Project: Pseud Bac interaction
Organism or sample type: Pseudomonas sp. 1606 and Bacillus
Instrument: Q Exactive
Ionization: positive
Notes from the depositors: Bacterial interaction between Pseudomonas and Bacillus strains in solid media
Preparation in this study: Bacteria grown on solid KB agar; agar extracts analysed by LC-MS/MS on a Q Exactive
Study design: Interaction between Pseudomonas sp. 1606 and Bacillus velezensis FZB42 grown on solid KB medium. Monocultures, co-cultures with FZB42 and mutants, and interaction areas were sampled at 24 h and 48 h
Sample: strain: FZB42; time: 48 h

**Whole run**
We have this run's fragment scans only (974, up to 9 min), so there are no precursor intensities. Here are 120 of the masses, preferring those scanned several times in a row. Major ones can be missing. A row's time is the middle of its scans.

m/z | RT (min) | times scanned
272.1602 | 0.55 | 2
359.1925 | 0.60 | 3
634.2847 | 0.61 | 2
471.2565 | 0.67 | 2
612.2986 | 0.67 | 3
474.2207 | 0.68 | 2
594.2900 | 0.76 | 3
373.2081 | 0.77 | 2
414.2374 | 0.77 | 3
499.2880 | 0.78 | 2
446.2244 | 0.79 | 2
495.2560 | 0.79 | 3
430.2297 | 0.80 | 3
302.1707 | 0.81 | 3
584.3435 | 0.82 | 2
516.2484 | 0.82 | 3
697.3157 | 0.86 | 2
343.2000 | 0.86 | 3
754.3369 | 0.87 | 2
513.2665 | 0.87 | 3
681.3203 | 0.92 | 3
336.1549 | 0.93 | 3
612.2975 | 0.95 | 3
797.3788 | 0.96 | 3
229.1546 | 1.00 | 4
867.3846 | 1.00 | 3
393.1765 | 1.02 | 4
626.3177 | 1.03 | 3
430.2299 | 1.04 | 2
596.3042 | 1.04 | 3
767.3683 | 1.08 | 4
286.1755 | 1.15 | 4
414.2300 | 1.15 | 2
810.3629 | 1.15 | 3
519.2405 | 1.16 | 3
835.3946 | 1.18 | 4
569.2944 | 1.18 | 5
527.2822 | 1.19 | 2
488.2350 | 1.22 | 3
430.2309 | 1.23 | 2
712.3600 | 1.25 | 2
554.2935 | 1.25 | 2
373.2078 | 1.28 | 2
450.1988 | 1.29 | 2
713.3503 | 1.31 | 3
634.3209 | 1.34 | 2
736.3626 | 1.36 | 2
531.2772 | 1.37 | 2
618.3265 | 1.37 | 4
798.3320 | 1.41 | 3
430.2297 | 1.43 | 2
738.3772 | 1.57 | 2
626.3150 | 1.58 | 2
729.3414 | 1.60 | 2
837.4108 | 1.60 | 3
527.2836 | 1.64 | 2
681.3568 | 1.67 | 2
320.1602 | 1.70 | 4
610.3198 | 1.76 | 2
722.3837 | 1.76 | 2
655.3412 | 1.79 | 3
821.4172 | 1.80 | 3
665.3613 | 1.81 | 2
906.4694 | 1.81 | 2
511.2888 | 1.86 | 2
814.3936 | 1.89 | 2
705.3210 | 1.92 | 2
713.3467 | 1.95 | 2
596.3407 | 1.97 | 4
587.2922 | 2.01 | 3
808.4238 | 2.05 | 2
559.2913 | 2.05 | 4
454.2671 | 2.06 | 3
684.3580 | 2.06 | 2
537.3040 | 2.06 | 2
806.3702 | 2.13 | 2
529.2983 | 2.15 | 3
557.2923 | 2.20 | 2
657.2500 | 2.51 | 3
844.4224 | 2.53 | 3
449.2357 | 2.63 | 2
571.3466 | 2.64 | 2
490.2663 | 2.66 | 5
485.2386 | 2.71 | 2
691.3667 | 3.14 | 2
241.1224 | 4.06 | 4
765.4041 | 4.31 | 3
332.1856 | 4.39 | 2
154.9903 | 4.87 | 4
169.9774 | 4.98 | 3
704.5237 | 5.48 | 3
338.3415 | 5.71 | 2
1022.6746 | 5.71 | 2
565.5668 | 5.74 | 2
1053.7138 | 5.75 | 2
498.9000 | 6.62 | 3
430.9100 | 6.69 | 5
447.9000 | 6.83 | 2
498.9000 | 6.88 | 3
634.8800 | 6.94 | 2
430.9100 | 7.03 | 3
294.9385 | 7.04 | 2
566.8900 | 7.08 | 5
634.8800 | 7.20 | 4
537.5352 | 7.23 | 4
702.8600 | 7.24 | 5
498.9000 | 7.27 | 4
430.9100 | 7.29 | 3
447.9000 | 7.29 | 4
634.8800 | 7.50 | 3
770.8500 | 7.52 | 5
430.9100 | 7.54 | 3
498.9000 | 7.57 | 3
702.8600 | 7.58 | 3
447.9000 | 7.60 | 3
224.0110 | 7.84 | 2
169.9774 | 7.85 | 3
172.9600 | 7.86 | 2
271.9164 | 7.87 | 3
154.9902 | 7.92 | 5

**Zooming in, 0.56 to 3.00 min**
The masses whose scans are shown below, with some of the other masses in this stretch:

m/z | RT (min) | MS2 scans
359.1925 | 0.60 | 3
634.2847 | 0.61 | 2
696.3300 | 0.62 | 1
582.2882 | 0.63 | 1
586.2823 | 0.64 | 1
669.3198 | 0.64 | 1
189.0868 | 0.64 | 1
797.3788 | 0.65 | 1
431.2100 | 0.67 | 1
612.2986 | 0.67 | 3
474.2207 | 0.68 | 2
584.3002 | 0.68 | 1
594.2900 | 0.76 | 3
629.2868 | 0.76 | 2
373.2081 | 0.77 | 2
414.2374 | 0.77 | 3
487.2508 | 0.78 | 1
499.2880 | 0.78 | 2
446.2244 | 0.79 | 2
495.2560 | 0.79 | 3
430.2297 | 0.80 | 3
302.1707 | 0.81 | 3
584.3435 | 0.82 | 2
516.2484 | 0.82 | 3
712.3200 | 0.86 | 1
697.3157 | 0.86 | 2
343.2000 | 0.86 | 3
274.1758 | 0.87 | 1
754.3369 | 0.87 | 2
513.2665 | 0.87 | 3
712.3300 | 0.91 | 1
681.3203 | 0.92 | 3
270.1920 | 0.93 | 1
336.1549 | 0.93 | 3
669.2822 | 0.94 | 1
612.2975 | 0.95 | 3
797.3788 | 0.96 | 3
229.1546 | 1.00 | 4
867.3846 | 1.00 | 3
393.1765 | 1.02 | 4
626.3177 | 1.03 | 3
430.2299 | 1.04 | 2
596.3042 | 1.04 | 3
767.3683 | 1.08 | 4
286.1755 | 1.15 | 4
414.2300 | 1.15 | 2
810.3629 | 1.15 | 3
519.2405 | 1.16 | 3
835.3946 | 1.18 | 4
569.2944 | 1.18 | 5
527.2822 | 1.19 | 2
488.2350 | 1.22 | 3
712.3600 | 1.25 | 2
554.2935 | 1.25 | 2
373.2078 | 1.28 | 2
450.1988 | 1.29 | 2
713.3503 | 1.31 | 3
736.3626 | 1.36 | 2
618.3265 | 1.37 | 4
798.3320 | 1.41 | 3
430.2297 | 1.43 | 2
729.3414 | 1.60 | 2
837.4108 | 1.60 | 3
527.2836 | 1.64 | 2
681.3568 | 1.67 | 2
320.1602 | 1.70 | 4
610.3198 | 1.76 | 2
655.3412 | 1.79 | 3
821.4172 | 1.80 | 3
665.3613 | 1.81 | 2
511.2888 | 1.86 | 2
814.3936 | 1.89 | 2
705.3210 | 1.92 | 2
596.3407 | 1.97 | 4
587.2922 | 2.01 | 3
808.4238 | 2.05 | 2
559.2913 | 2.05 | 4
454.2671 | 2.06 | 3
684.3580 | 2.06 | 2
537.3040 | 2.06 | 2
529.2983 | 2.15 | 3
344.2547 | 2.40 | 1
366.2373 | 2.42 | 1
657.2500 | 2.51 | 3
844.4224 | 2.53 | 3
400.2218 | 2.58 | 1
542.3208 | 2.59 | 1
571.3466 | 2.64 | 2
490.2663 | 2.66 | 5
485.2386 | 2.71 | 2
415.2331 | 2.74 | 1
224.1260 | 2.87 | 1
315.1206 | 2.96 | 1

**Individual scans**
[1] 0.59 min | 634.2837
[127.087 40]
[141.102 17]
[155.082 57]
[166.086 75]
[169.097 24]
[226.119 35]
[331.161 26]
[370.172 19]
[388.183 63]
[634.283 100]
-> Ion C26H41N7NaO10+, likely [M+Na]+ of C26H41N7O10; structure open. This ion alone may not settle the call.
Peak assignments: m/z 127.087 C6H11N2O+; m/z 141.102 C7H13N2O+; m/z 155.082 C7H11N2O2+; m/z 166.086 C9H12NO2+; m/z 169.097 C8H13N2O2+; m/z 226.119 C10H16N3O3+; m/z 634.283 C26H41N7NaO10+ (precursor)

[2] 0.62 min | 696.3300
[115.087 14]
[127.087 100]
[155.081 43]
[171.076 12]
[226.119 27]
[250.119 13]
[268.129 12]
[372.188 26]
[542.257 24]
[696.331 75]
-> Ion C29H46N9O11+, likely [M+H]+ of C29H45N9O11; structure open.
Peak assignments: m/z 115.087 C5H11N2O+; m/z 127.087 C6H11N2O+; m/z 155.081 C7H11N2O2+; m/z 171.076 C7H11N2O3+; m/z 226.119 C10H16N3O3+; m/z 250.119 C12H16N3O3+; m/z 268.129 C12H18N3O4+; m/z 542.257 C22H36N7O9+; m/z 696.331 C29H46N9O11+ (precursor)
Possible structures for C29H45N9O11 [M+H]+ (probability): 21% CC(NC(=O)CNC(=O)C(CCC(N)=O)NC(=O)C1CCCN1C(=O)CNC(=O)C1CC(O)CN1C(=O)C1CCCN1C(=O)CN)C(=O)O (in silico); 79% other

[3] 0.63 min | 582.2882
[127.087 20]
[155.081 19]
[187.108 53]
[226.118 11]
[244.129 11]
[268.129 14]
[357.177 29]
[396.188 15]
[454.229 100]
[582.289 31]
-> Ion C25H40N7O9+, likely [M+H]+ of C25H39N7O9; structure open.
Peak assignments: m/z 127.087 C6H11N2O+; m/z 155.081 C7H11N2O2+; m/z 187.108 C8H15N2O3+; m/z 226.118 C10H16N3O3+; m/z 244.129 C10H18N3O4+; m/z 268.129 C12H18N3O4+; m/z 357.177 C15H25N4O6+; m/z 396.188 C17H26N5O6+; m/z 454.229 C20H32N5O7+; m/z 582.289 C25H40N7O9+ (precursor)
Possible structures for C25H39N7O9 [M+H]+ (probability): 16% CC(N)C(=O)NCC(=O)N1CCCC1C(=O)N1CC(O)CC1C(=O)NCC(=O)N1CCCC1C(=O)NC(C)C(=O)O (in silico); 84% other

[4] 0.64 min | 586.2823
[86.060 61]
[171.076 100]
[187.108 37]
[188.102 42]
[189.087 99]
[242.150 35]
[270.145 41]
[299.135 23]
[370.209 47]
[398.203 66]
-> Tentative composition C24H40N7O10+. This ion alone may not settle the call.
Peak assignments: m/z 86.060 C4H8NO+; m/z 171.076 C7H11N2O3+; m/z 187.108 C8H15N2O3+; m/z 189.087 C7H13N2O4+; m/z 242.150 C11H20N3O3+; m/z 270.145 C12H20N3O4+

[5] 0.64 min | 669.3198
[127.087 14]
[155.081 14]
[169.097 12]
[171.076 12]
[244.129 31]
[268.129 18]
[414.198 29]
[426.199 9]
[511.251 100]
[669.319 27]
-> Fragments with one fitting formula: 171.076 C7H11N2O3+, 169.097 C8H13N2O2+, 155.081 C7H11N2O2+, 127.087 C6H11N2O+. Tentative formulas, best first: C28H45N8O11+, score 0.10. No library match.

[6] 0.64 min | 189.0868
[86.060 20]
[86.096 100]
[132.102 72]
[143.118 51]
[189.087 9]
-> Ion C7H13N2O4+, likely [M+H]+ of C7H12N2O4; structure open. Much of the strong signal is not assigned to this ion.

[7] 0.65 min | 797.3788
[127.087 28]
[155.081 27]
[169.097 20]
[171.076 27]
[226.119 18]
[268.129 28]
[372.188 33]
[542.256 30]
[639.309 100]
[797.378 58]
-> Ion C33H53N10O13+, likely [M+H]+ of C33H52N10O13; structure open.
Peak assignments: m/z 127.087 C6H11N2O+; m/z 155.081 C7H11N2O2+; m/z 169.097 C8H13N2O2+; m/z 171.076 C7H11N2O3+; m/z 226.119 C10H16N3O3+; m/z 268.129 C12H18N3O4+; m/z 639.309 C27H43N8O10+; m/z 797.378 C33H53N10O13+ (precursor)

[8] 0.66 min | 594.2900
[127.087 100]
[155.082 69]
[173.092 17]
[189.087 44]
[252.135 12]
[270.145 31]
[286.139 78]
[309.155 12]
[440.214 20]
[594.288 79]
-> [M+H]+ of C26H39N7O9; a weak lead is NCC(=O)N1CCCC1C(=O)N1CC(O)CC1C(=O)NCC(=O)N1CCCC1C(=O)N1CC(O)CC1C(=O)NCC=O or something close to it.
Peak assignments: m/z 127.087 C6H11N2O+; m/z 155.082 C7H11N2O2+; m/z 173.092 C7H13N2O3+; m/z 189.087 C7H13N2O4+; m/z 252.135 C12H18N3O3+; m/z 270.145 C12H20N3O4+; m/z 286.139 C12H20N3O5+; m/z 440.214 C19H30N5O7+; m/z 594.288 C26H40N7O9+ (precursor)

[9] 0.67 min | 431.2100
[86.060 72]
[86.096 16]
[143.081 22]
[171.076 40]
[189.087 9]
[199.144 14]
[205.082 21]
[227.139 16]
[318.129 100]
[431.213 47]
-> Fragments with one fitting formula: 171.076 C7H11N2O3+, 143.081 C6H11N2O2+, 86.096 C5H12N+, 86.060 C4H8NO+. Formula: undetermined. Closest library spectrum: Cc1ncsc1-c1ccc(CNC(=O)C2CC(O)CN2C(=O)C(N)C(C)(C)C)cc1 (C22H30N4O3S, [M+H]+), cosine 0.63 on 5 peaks; too weak to name it.

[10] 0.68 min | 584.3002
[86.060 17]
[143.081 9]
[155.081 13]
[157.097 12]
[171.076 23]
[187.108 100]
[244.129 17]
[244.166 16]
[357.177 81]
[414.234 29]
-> Fragments with one fitting formula: 171.076 C7H11N2O3+, 157.097 C7H13N2O2+, 155.081 C7H11N2O2+, 143.081 C6H11N2O2+, 86.060 C4H8NO+. Formula: undetermined. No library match.

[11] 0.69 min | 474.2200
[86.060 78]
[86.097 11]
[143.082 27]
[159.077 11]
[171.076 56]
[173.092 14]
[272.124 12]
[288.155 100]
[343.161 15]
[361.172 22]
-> Ion C19H32N5O9+, likely [M+H]+ of C19H31N5O9; structure open. A better scan would help confirm this.
Peak assignments: m/z 86.060 C4H8NO+; m/z 86.097 C5H12N+; m/z 143.082 C6H11N2O2+; m/z 159.077 C6H11N2O3+; m/z 171.076 C7H11N2O3+; m/z 173.092 C7H13N2O3+; m/z 272.124 C11H18N3O5+; m/z 288.155 C12H22N3O5+; m/z 343.161 C14H23N4O6+; m/z 361.172 C14H25N4O7+
Possible structures for C19H31N5O9 [M+H]+ (probability): 15% CC(C)C(NC(=O)CNC(=O)C1CC(O)CN1C(=O)C(CCC(=O)O)NC(=O)CN)C(=O)O (in silico); 85% other

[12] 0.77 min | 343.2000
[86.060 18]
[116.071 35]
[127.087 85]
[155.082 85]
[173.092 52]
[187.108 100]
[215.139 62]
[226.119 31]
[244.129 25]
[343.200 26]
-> Fragments with one fitting formula: 173.092 C7H13N2O3+, 155.082 C7H11N2O2+, 127.087 C6H11N2O+, 116.071 C5H10NO2+, 86.060 C4H8NO+. Formula: undetermined. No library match.

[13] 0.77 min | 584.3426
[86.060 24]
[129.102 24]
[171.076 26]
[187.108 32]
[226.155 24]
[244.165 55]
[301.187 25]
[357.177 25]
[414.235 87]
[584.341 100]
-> Fragments with one fitting formula: 171.076 C7H11N2O3+, 129.102 C6H13N2O+, 86.060 C4H8NO+. Formula: undetermined. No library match.

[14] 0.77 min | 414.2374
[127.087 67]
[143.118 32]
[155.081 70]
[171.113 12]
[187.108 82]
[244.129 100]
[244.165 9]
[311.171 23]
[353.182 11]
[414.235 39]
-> [M+H]+ of C18H31N5O6; probably CC(N)C(=O)NC(C(=O)NCC(=O)N1CCCC1C(=O)NC(C)C(=O)O)C(C)C or a near isomer. Likely class: Polypeptides.
Peak assignments: m/z 127.087 C6H11N2O+; m/z 143.118 C7H15N2O+; m/z 155.081 C7H11N2O2+; m/z 171.113 C8H15N2O2+; m/z 187.108 C8H15N2O3+; m/z 244.129 C10H18N3O4+; m/z 244.165 C11H22N3O3+; m/z 311.171 C14H23N4O4+; m/z 353.182 C16H25N4O5+; m/z 414.235 C18H32N5O6+ (precursor)

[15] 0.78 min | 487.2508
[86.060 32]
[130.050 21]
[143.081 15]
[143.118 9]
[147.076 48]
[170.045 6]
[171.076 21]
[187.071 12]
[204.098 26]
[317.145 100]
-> Ion C20H35N6O8+, likely [M+H]+ of C20H34N6O8; structure open. A better scan would help confirm this.
Peak assignments: m/z 86.060 C4H8NO+; m/z 130.050 C5H8NO3+; m/z 143.081 C6H11N2O2+; m/z 143.118 C7H15N2O+; m/z 147.076 C5H11N2O3+; m/z 170.045 C7H8NO4+; m/z 171.076 C7H11N2O3+; m/z 187.071 C7H11N2O4+; m/z 204.098 C7H14N3O4+; m/z 317.145 C12H21N4O6+

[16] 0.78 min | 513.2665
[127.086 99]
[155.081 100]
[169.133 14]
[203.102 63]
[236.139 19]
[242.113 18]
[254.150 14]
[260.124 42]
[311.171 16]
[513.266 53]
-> [M+H]+ of C22H36N6O8; probably CC(C)C(NC(=O)C1CCCN1C(=O)CN)C(=O)NCC(=O)N1CCCC1C(=O)NC(CO)C(=O)O or a near isomer. Likely class: Polypeptides.
Peak assignments: m/z 127.086 C6H11N2O+; m/z 155.081 C7H11N2O2+; m/z 169.133 C9H17N2O+; m/z 203.102 C8H15N2O4+; m/z 236.139 C12H18N3O2+; m/z 242.113 C10H16N3O4+; m/z 254.150 C12H20N3O3+; m/z 260.124 C10H18N3O5+; m/z 513.266 C22H37N6O8+ (precursor)

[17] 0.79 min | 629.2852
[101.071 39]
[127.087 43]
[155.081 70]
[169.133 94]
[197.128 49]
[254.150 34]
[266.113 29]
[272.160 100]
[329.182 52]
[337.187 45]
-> Ion C25H41N8O11+, likely [M+H]+ of C25H40N8O11; structure open.
Peak assignments: m/z 101.071 C4H9N2O+; m/z 127.087 C6H11N2O+; m/z 155.081 C7H11N2O2+; m/z 169.133 C9H17N2O+; m/z 197.128 C10H17N2O2+; m/z 254.150 C12H20N3O3+; m/z 266.113 C12H16N3O4+; m/z 272.160 C12H22N3O4+
Possible structures for C25H40N8O11 [M+H]+ (probability): 17% CC(C)C(NC(=O)C1CCCN1C(=O)CNC(=O)C(CCC(N)=O)NC(=O)C(CC(=O)O)NC(=O)CN)C(=O)NCC(=O)O (in silico); 83% other

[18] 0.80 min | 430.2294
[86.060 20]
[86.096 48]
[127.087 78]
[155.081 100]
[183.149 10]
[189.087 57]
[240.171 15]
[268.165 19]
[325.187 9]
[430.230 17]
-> Ion C18H32N5O7+, likely [M+H]+ of C18H31N5O7; structure open. Likely class: Polypeptides.
Peak assignments: m/z 86.060 C4H8NO+; m/z 86.096 C5H12N+; m/z 127.087 C6H11N2O+; m/z 155.081 C7H11N2O2+; m/z 183.149 C10H19N2O+; m/z 189.087 C7H13N2O4+; m/z 240.171 C12H22N3O2+; m/z 268.165 C13H22N3O3+; m/z 325.187 C15H25N4O4+; m/z 430.230 C18H32N5O7+ (precursor)
Possible structures for C18H31N5O7 [M+H]+ (probability): 7% CC(C)CC(NC(=O)C1CCCN1C(=O)CN)C(=O)NCC(=O)NC(CO)C(=O)O; 4% CCC(C)C(NC(=O)C1CCCN1C(=O)CN)C(=O)NCC(=O)NC(CO)C(=O)O; 89% other

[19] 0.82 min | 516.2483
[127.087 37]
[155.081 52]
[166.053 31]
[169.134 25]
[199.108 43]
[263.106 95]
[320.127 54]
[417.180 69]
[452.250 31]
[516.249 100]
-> Ion C22H38N5O7S+, likely [M+H]+ of C22H37N5O7S; structure open.
Peak assignments: m/z 127.087 C6H11N2O+; m/z 155.081 C7H11N2O2+; m/z 166.053 C5H12NO3S+; m/z 169.134 C9H17N2O+; m/z 199.108 C9H15N2O3+; m/z 417.180 C17H29N4O6S+; m/z 452.250 C21H34N5O6+; m/z 516.249 C22H38N5O7S+ (precursor)

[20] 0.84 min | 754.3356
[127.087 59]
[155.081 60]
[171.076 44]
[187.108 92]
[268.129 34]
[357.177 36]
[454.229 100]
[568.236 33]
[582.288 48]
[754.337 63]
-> Fragments with one fitting formula: 171.076 C7H11N2O3+, 155.081 C7H11N2O2+, 127.087 C6H11N2O+. Tentative formulas, best first: C30H52N5O17+, score 0.33. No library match.

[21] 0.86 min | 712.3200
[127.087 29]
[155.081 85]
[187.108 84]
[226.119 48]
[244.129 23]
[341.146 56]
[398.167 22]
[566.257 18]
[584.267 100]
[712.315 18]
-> Fragments with one fitting formula: 155.081 C7H11N2O2+, 127.087 C6H11N2O+. Formula: undetermined. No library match.

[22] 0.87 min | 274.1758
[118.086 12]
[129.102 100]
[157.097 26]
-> [M+H]+ of C12H23N3O4; a weak lead is Gly-Val-Val, CC(C)C(NC(=O)C(NC(=O)CN)C(C)C)C(=O)O or something close to it.
Peak assignments: m/z 118.086 C5H12NO2+; m/z 129.102 C6H13N2O+; m/z 157.097 C7H13N2O2+

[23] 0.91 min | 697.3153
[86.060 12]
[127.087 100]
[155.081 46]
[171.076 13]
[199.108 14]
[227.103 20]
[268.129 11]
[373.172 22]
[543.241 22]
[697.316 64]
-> Tentative composition C29H45N8O12+.
Peak assignments: m/z 86.060 C4H8NO+; m/z 127.087 C6H11N2O+; m/z 155.081 C7H11N2O2+; m/z 171.076 C7H11N2O3+; m/z 199.108 C9H15N2O3+; m/z 227.103 C10H15N2O4+; m/z 268.129 C12H18N3O4+; m/z 543.241 C22H35N6O10+; m/z 697.316 C29H45N8O12+ (precursor)
Possible structures for C29H44N8O12 [M+H]+ (probability): 10% CC(NC(=O)CNC(=O)C(CCC(=O)O)NC(=O)C1CCCN1C(=O)CNC(=O)C1CC(O)CN1C(=O)C1CCCN1C(=O)CN)C(=O)O (in silico); 90% other

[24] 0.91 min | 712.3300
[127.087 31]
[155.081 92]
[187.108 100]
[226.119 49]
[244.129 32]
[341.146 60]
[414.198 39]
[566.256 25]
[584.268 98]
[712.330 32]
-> Fragments with one fitting formula: 155.081 C7H11N2O2+, 127.087 C6H11N2O+. Tentative formulas, best first: C34H46N7O10+, score 0.14. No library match.

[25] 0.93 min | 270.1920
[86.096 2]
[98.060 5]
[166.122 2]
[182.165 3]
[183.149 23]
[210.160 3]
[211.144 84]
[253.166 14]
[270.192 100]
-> [M+H]+ of C12H23N5O2; a weak lead is cyclo(L-Leu-Arg), CC(C)CC1NC(=O)C(CCCNC(=N)N)NC1=O or something close to it. Likely class: Carboxylic acids and derivatives.
Peak assignments: m/z 98.060 C5H8NO+; m/z 183.149 C10H19N2O+; m/z 211.144 C11H19N2O2+; m/z 253.166 C12H21N4O2+; m/z 270.192 C12H24N5O2+ (precursor)
Possible structures for C12H23N5O2 [M+H]+ (probability): 42% cyclo(L-Leu-Arg), CC(C)CC1NC(=O)C(CCCNC(=N)N)NC1=O; 8% CCC(C)C1NC(=O)C(CCCNC(=N)N)NC1=O (in silico); 50% other

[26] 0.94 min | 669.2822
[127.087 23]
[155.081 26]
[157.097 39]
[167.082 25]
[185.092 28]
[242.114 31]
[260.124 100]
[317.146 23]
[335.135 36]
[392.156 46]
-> Tentative composition C25H42N8NaO12+. This ion alone may not settle the call.
Peak assignments: m/z 127.087 C6H11N2O+; m/z 155.081 C7H11N2O2+; m/z 157.097 C7H13N2O2+; m/z 167.082 C8H11N2O2+; m/z 185.092 C8H13N2O3+; m/z 242.114 C10H16N3O4+

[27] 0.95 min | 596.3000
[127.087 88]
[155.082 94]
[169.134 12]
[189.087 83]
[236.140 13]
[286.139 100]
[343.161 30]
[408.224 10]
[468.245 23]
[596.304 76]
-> Fragments with one fitting formula: 169.134 C9H17N2O+, 155.082 C7H11N2O2+, 127.087 C6H11N2O+. Formula: undetermined. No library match.

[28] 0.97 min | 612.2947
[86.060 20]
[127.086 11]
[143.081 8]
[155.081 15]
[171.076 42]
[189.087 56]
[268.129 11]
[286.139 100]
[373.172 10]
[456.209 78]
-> Fragments with one fitting formula: 171.076 C7H11N2O3+, 155.081 C7H11N2O2+, 143.081 C6H11N2O2+, 127.086 C6H11N2O+, 86.060 C4H8NO+. Formula: undetermined. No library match.

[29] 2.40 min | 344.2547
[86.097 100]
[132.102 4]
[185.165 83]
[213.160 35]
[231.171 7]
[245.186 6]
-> [M+H]+ of C17H33N3O4; a weak lead is Val-Leu-Ile, CCC(C)C(NC(=O)C(CC(C)C)NC(=O)C(N)C(C)C)C(=O)O or something close to it. Likely class: Polypeptides.
Peak assignments: m/z 86.097 C5H12N+; m/z 185.165 C10H21N2O+; m/z 213.160 C11H21N2O2+; m/z 231.171 C11H23N2O3+; m/z 245.186 C12H25N2O3+

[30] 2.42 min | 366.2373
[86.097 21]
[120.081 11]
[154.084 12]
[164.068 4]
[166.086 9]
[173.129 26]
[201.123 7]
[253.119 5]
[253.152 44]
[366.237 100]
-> Appears at about the same time as scan 29, and the two masses fit one molecule, C17H33N3O4, as [M+H]+ there and [M+Na]+ here. That would make the ion C17H33N3NaO4+.
Peak assignments: m/z 86.097 C5H12N+; m/z 120.081 C8H10N+; m/z 154.084 C6H13NNaO2+; m/z 164.068 C7H11NNaO2+; m/z 166.086 C9H12NO2+; m/z 173.129 C8H17N2O2+; m/z 201.123 C9H17N2O3+; m/z 253.152 C11H22N2NaO3+; m/z 366.237 C17H33N3NaO4+ (precursor)

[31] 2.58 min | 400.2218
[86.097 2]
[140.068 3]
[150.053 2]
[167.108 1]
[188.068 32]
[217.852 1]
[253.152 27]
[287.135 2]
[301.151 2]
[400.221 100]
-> [M+Na]+ of C20H31N3O4; a weak lead is Ile-Val-Phe, CCC(C)C(N)C(=O)NC(C(=O)NC(Cc1ccccc1)C(=O)O)C(C)C or something close to it. Likely class: Polypeptides. This ion alone may not settle the call.
Peak assignments: m/z 86.097 C5H12N+; m/z 140.068 C5H11NNaO2+; m/z 150.053 C6H9NNaO2+; m/z 188.068 C9H11NNaO2+; m/z 253.152 C11H22N2NaO3+; m/z 400.221 C20H31N3NaO4+ (precursor)

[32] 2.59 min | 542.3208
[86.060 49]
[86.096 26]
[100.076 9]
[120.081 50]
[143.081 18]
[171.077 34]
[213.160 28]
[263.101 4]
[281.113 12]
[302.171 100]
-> Fragments with one fitting formula: 171.077 C7H11N2O3+, 143.081 C6H11N2O2+, 120.081 C8H10N+, 100.076 C5H10NO+, 86.096 C5H12N+, 86.060 C4H8NO+. Formula: undetermined. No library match.

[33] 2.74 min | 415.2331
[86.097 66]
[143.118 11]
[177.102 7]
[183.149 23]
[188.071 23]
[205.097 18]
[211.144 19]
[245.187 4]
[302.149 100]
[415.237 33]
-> [M+H]+ of C22H30N4O4; a weak lead is CC(C)CC(N)C(=O)N1CCCC1C(=O)NC(Cc1c[nH]c2ccccc12)C(=O)O or something close to it. Likely class: Carboxylic acids and derivatives.
Peak assignments: m/z 86.097 C5H12N+; m/z 143.118 C7H15N2O+; m/z 177.102 C10H13N2O+; m/z 183.149 C10H19N2O+; m/z 188.071 C11H10NO2+; m/z 205.097 C11H13N2O2+; m/z 211.144 C11H19N2O2+; m/z 245.187 C12H25N2O3+; m/z 302.149 C16H20N3O3+; m/z 415.237 C22H31N4O4+ (precursor)
Possible structures for C22H30N4O4 [M+H]+ (probability): 25% CC(C)CC(N)C(=O)N1CCCC1C(=O)NC(Cc1c[nH]c2ccccc12)C(=O)O; 18% CCC(C)C(N)C(=O)N1CCCC1C(=O)NC(Cc1c[nH]c2ccccc12)C(=O)O; 57% other

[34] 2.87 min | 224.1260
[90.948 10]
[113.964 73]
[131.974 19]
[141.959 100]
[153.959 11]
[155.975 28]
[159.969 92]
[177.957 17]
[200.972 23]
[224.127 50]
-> Likely inorganic or metal-containing ion.

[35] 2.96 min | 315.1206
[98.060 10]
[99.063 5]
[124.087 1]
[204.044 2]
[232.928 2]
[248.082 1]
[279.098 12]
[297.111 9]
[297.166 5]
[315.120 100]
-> Precursor loses H2O to 297.111. Fragments with one fitting formula: 124.087 C6H10N3+, 98.060 C5H8NO+. Formula: undetermined. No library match.

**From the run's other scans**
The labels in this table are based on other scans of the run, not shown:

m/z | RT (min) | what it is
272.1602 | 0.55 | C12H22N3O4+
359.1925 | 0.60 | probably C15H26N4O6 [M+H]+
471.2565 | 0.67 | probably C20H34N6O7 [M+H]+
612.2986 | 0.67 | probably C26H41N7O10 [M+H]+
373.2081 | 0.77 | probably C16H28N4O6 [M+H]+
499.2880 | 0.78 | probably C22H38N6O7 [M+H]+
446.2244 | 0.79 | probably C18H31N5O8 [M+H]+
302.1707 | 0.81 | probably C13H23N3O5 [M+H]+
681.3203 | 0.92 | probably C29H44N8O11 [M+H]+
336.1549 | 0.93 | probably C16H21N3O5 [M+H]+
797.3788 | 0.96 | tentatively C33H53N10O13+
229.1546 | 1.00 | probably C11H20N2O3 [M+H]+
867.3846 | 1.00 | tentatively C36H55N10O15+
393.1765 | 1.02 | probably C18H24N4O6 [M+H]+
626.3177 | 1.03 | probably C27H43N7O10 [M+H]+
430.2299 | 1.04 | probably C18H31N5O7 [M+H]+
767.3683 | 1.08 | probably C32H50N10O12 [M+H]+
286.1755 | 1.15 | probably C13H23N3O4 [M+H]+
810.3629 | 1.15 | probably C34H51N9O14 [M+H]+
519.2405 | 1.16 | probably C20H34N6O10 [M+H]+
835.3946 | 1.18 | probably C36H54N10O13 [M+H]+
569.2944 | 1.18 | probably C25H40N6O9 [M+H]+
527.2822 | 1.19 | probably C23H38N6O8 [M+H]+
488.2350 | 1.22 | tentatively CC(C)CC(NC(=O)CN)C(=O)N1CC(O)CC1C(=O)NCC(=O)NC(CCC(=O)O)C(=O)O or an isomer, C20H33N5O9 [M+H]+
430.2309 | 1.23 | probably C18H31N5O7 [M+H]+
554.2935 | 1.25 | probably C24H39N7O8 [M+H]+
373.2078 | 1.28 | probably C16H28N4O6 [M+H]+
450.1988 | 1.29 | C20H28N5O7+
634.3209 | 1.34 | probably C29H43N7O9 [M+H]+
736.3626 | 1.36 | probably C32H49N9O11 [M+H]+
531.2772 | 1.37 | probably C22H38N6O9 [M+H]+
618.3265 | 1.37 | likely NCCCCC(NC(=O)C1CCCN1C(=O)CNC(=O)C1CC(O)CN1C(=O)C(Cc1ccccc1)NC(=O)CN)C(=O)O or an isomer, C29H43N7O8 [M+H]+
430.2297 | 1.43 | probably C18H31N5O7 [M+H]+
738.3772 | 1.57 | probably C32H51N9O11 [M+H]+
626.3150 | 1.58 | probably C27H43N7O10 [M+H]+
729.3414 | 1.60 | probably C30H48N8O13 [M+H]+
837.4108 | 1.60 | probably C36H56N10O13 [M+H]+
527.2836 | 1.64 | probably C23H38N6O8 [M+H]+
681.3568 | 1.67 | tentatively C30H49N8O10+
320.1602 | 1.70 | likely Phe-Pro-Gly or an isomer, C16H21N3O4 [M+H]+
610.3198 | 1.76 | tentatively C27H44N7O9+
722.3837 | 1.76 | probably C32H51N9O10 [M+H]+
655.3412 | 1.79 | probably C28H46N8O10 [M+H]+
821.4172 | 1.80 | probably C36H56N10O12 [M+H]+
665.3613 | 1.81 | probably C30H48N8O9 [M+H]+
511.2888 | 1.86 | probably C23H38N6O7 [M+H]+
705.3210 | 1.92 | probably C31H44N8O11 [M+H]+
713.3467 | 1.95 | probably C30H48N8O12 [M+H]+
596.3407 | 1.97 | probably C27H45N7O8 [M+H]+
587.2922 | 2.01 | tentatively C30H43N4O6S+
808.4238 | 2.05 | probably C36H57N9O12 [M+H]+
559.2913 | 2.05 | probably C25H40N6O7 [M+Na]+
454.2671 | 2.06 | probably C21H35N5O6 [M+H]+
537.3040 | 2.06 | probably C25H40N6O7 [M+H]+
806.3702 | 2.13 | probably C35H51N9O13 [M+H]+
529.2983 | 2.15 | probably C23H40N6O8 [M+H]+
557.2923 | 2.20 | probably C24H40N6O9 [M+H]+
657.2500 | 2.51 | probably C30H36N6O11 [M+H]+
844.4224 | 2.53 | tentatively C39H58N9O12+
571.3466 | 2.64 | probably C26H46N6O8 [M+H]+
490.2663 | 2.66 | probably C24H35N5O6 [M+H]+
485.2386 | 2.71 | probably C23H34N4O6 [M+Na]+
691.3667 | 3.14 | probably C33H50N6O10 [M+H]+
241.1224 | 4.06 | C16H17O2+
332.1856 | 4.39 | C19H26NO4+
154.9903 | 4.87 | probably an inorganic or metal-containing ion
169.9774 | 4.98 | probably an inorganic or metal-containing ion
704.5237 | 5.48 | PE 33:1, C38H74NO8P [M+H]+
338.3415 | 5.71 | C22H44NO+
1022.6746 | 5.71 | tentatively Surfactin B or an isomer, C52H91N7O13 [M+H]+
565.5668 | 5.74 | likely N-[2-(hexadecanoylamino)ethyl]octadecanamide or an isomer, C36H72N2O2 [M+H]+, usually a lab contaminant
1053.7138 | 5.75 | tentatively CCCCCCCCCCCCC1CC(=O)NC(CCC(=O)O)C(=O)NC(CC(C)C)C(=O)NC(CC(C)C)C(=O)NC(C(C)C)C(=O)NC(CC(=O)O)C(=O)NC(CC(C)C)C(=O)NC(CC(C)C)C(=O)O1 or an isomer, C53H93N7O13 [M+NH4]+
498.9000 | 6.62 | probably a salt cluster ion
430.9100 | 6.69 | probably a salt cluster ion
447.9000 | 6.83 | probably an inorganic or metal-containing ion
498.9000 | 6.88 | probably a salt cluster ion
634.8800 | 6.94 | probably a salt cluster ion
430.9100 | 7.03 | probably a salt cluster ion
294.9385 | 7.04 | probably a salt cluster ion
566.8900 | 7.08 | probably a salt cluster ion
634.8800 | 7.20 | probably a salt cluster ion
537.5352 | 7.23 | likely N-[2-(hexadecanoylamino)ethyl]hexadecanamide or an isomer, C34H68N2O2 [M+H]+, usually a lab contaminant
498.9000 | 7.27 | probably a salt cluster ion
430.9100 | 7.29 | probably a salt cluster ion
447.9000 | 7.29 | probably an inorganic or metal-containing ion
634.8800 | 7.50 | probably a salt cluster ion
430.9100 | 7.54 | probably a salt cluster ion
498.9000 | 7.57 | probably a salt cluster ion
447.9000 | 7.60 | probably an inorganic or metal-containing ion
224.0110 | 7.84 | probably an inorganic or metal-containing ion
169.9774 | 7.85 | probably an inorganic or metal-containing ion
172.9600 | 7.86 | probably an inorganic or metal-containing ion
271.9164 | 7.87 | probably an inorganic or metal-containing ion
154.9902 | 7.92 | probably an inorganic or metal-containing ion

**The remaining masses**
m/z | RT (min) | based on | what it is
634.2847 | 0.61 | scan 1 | probably C26H41N7O10 [M+Na]+
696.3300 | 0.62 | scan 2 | probably C29H45N9O11 [M+H]+
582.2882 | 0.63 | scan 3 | probably C25H39N7O9 [M+H]+
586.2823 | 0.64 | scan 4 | tentatively C24H40N7O10+
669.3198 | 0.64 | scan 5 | not assigned
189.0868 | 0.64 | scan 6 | probably C7H12N2O4 [M+H]+ (the spectrum may be mixed)
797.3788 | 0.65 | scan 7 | probably C33H52N10O13 [M+H]+
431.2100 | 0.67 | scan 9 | not assigned
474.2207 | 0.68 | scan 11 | probably C19H31N5O9 [M+H]+
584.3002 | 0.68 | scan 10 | not assigned
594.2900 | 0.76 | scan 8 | tentatively NCC(=O)N1CCCC1C(=O)N1CC(O)CC1C(=O)NCC(=O)N1CCCC1C(=O)N1CC(O)CC1C(=O)NCC=O or an isomer, C26H39N7O9 [M+H]+
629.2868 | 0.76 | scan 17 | probably C25H40N8O11 [M+H]+
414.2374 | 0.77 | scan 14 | likely CC(N)C(=O)NC(C(=O)NCC(=O)N1CCCC1C(=O)NC(C)C(=O)O)C(C)C or an isomer, C18H31N5O6 [M+H]+
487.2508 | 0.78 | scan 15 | probably C20H34N6O8 [M+H]+
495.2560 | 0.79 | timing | probably [M+H-H2O]+ of the molecule that gives 513.2665 (C22H36N6O8)
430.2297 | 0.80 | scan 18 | probably C18H31N5O7 [M+H]+
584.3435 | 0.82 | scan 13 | not assigned
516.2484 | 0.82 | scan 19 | probably C22H37N5O7S [M+H]+
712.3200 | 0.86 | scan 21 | not assigned
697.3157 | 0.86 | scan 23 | tentatively C29H45N8O12+
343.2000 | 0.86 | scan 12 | not assigned
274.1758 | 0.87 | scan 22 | tentatively Gly-Val-Val or an isomer, C12H23N3O4 [M+H]+
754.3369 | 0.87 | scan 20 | not assigned
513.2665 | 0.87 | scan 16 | likely CC(C)C(NC(=O)C1CCCN1C(=O)CN)C(=O)NCC(=O)N1CCCC1C(=O)NC(CO)C(=O)O or an isomer, C22H36N6O8 [M+H]+
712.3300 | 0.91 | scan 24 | not assigned
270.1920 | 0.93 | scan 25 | tentatively cyclo(L-Leu-Arg) or an isomer, C12H23N5O2 [M+H]+
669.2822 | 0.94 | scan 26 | tentatively C25H42N8NaO12+
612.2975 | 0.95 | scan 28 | not assigned
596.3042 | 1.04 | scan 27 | not assigned
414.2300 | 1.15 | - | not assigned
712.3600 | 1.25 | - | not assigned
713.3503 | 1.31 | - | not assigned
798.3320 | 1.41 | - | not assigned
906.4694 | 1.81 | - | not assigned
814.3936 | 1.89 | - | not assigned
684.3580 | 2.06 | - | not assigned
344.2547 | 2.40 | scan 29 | tentatively Val-Leu-Ile or an isomer, C17H33N3O4 [M+H]+
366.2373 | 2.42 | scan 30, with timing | probably [M+Na]+ of the molecule that gives 344.2547 (tentatively Val-Leu-Ile or an isomer)
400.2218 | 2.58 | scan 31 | tentatively Ile-Val-Phe or an isomer, C20H31N3O4 [M+Na]+
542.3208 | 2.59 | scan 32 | not assigned
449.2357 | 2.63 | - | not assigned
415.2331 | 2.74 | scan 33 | tentatively CC(C)CC(N)C(=O)N1CCCC1C(=O)NC(Cc1c[nH]c2ccccc12)C(=O)O or an isomer, C22H30N4O4 [M+H]+
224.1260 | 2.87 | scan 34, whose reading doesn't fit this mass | not assigned
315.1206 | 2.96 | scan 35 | not assigned
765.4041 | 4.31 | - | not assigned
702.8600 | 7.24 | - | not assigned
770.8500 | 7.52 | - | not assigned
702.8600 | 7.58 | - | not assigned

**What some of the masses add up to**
- At 0.87 min, 2 masses probably come from one molecule, likely CC(C)C(NC(=O)C1CCCN1C(=O)CN)C(=O)NCC(=O)N1CCCC1C(=O)NC(CO)C(=O)O or an isomer (C22H36N6O8): 513.2665 [M+H]+ and 495.2560 [M+H-H2O]+.
- At 2.40 min, 2 masses probably come from one molecule, tentatively Val-Leu-Ile or an isomer (C17H33N3O4): 344.2547 [M+H]+ and 366.2373 [M+Na]+.